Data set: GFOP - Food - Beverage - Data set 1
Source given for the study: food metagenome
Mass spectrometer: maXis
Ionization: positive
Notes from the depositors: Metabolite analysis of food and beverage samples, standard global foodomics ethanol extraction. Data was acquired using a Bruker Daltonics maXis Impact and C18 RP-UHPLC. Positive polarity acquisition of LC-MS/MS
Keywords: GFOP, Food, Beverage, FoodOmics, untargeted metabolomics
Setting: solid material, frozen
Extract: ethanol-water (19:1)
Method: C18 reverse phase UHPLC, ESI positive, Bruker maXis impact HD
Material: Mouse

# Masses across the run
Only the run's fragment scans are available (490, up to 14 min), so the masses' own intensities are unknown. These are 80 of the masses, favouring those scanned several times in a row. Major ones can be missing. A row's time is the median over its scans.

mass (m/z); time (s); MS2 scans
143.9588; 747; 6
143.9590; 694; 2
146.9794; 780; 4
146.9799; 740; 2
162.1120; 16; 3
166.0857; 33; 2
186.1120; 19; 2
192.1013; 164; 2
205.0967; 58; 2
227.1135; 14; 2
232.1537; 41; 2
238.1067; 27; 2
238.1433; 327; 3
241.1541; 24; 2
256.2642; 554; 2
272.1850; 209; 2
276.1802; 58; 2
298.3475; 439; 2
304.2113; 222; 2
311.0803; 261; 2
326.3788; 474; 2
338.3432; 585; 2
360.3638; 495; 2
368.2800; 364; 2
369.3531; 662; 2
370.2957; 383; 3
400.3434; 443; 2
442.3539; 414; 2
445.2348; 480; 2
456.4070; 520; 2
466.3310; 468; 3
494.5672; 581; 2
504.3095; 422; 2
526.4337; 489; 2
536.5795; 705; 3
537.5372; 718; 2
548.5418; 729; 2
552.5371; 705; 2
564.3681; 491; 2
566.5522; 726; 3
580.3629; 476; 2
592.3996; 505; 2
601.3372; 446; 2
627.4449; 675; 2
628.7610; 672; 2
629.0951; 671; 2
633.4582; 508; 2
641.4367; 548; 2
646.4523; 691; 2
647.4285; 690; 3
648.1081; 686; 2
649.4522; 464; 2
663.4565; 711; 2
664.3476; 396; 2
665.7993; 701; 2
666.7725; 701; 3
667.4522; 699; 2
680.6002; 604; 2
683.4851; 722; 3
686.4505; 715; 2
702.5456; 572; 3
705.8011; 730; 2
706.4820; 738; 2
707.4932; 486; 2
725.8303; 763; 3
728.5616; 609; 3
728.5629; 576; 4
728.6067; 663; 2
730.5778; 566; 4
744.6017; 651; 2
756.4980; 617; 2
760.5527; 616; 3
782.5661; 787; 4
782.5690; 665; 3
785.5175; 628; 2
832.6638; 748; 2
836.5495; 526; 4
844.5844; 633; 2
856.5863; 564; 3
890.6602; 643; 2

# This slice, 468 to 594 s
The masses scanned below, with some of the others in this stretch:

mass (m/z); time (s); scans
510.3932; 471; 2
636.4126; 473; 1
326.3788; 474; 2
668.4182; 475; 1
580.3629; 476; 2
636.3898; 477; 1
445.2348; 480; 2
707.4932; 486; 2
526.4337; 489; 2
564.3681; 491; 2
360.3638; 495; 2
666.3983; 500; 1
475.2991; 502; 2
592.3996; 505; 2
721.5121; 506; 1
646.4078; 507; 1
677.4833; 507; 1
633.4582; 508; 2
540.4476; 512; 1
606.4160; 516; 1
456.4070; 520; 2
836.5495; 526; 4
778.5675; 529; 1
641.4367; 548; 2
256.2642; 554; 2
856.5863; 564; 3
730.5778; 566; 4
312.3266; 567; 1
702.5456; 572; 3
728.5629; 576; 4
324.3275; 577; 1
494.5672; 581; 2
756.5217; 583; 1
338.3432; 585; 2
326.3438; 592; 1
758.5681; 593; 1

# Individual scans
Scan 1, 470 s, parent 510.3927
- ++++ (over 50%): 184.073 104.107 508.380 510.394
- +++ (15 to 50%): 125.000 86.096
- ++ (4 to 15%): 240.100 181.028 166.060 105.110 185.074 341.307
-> C26H57NO6P+; most likely C26H56NO6P as [M+H]+. No structure assigned. (p = 0.98).
Peaks:
86.096 C5H12N+
104.107 C5H14NO+
125.000 C2H6O4P+
341.307 C21H41O3+
510.394 C26H57NO6P+ (precursor)

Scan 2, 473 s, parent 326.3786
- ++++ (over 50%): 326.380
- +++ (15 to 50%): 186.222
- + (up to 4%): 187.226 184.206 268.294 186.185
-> [M]+ of C22H48N; a weak lead is Didecyl-dimethylammonium, CCCCCCCCCC[N+](C)(C)CCCCCCCCCC or something close to it. (p = 0.56).
Peaks:
184.206 C12H26N+
186.222 C12H28N+
326.380 C22H48N+ (precursor)

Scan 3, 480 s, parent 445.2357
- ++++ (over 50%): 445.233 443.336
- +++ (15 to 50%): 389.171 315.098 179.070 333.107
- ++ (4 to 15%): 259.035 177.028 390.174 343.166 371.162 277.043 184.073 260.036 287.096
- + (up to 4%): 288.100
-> Ion formula probably C20H39NaO7P+. (p = 0.90).
Peaks:
177.028 C4H11NaO4P+
179.070 C10H11O3+
259.035 C8H13NaO6P+
277.043 C8H15NaO7P+
315.098 C12H21NaO6P+
333.107 C12H23NaO7P+
371.162 C16H29NaO6P+ loss of C4H10O
389.171 C16H31NaO7P+ loss of C4H8
445.233 C20H39NaO7P+ (precursor)

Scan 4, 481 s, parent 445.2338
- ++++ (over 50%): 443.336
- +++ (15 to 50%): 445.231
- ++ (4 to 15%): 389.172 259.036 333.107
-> Ion formula probably C20H39NaO7P+. Some main peaks are unassigned, so the spectrum may be mixed.

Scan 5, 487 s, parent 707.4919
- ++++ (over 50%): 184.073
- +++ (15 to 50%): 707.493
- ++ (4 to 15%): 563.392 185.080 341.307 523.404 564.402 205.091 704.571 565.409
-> Tentative formulas, best first: C44H67O7+, score 0.11.

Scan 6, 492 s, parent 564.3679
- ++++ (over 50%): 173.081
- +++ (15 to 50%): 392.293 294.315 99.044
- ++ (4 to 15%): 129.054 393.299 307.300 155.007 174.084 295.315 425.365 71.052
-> Ion formula probably C28H55NO8P+.
Peaks:
99.044 C5H7O2+
129.054 C6H9O3+
173.081 C8H13O4+
294.315 C20H40N+
307.300 C21H39O+
392.293 C20H43NO4P+
425.365 C26H49O4+

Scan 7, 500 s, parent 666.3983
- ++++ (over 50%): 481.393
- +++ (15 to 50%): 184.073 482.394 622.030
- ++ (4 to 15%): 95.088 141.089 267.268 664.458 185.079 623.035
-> A weak lead: PS 26:1;O, C32H60NO11P, [M+H]+. (p = 0.75).
Peaks:
267.268 C18H35O+
481.393 C29H53O5+

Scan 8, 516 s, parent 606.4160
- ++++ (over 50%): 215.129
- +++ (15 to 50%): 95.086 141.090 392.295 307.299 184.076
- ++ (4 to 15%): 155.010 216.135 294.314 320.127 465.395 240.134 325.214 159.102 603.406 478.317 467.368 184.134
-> Tentative formulas, best first: C31H61NO8P+, score 0.27; C38H56NO5+, score 0.11.

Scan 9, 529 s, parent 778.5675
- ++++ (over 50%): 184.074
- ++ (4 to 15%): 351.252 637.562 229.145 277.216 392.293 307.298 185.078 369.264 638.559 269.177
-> Ion formula probably C45H81NO7P+. This scan alone may not settle the call. (p = 0.71).
Peaks:
229.145 C12H21O4+
277.216 C18H29O2+
307.298 C21H39O+
351.252 C21H35O4+
638.559 C39H77NO3P+

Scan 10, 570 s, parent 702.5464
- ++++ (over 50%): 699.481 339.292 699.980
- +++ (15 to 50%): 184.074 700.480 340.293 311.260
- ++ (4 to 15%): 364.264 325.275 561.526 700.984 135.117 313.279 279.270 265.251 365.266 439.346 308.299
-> Composition C39H77NO7P+; not identified further. Some main peaks are unassigned, so the spectrum may be mixed.

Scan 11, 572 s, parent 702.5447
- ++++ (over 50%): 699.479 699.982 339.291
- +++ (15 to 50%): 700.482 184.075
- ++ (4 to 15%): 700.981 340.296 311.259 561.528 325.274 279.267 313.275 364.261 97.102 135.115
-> Composition C39H77NO7P+; not identified further. This scan alone may not settle the call. Some main peaks are unassigned, so the spectrum may be mixed.

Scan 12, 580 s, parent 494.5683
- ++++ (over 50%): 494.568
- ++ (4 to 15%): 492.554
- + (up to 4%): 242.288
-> Composition C34H72N+; not identified further.

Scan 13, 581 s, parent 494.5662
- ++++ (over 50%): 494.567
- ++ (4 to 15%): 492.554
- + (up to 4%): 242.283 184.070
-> Ion formula probably C34H72N+.

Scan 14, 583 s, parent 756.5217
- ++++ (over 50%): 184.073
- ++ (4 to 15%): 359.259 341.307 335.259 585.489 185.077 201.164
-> A weak lead: PS O-35:4, C41H74NO9P, [M+H]+. (p = 0.56).
Peaks:
201.164 C15H21+
335.259 C21H35O3+
341.307 C21H41O3+
359.259 C23H35O3+
585.489 C38H65O4+

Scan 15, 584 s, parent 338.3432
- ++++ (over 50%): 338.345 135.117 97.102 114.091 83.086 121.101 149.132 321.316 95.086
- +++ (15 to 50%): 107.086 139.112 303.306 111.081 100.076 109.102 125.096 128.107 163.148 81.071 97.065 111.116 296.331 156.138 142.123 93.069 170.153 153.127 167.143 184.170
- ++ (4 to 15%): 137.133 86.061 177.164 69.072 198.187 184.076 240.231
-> A weak lead: FA 22:1 amide, C22H43NO, [M+H]+. (p = 0.98).
Peaks:
81.071 C6H9+
83.086 C6H11+
86.061 C4H8NO+
93.069 C7H9+
95.086 C7H11+
97.065 C6H9O+
97.102 C7H13+
100.076 C5H10NO+
107.086 C8H11+
109.102 C8H13+
111.081 C7H11O+
111.116 C8H15+
114.091 C6H12NO+
121.101 C9H13+
125.096 C8H13O+
128.107 C7H14NO+
135.117 C10H15+
137.133 C10H17+
139.112 C9H15O+
142.123 C8H16NO+
149.132 C11H17+
153.127 C10H17O+
156.138 C9H18NO+
163.148 C12H19+
167.143 C11H19O+
170.153 C10H20NO+
177.164 C13H21+
184.170 C11H22NO+
198.187 C12H24NO+
240.231 C15H30NO+ loss of C7H14
296.331 C20H42N+ loss of C2H2O
303.306 C22H39+ loss of H2O + NH3
321.316 C22H41O+ loss of NH3
338.345 C22H44NO+ (precursor)

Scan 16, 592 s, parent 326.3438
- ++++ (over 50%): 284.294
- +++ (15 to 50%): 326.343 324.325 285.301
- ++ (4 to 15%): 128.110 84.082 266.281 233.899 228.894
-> Ion formula probably C21H44NO+. (p = 0.79).
Peaks:
84.082 C5H10N+
284.294 C18H38NO+ loss of C3H6
326.343 C21H44NO+ (precursor)
Chance of each structure for C21H43NO [M+H]+:
N-propan-2-yloctadecanamide, CCCCCCCCCCCCCCCCCC(=O)NC(C)C: 8%
16-methyl-N-propan-2-ylheptadecanamide, CC(C)CCCCCCCCCCCCCCC(=O)NC(C)C: 4%
something else: 88%

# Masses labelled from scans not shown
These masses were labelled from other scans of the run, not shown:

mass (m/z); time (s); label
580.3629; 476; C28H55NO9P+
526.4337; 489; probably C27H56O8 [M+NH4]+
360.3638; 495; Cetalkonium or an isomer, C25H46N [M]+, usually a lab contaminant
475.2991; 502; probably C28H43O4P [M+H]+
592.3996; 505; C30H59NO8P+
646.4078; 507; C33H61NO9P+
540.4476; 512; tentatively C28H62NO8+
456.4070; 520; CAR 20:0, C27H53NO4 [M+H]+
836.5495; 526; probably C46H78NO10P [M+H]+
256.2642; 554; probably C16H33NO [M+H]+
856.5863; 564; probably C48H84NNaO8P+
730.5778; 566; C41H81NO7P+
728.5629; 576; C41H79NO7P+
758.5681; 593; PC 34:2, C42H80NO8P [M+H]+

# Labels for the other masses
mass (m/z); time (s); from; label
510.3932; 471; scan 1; probably C26H56NO6P [M+H]+
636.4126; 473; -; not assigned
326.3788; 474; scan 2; tentatively Didecyl-dimethylammonium or an isomer, C22H48N [M]+, usually a lab contaminant
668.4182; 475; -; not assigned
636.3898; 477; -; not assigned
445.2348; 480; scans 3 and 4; tentatively C20H39NaO7P+
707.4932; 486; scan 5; not assigned
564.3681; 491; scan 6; tentatively C28H55NO8P+
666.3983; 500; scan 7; tentatively PS 26:1;O, C32H60NO11P [M+H]+
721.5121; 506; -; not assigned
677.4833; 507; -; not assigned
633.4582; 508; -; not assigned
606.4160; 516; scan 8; not assigned
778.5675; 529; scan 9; tentatively C45H81NO7P+
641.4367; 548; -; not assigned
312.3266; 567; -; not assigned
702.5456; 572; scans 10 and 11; probably C39H77NO7P+ (the spectrum may be mixed)
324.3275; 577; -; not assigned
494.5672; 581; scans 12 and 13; probably C34H72N+
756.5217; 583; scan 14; tentatively PS O-35:4, C41H74NO9P [M+H]+
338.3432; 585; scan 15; tentatively FA 22:1 amide, C22H43NO [M+H]+, usually a lab contaminant
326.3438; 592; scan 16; tentatively C21H44NO+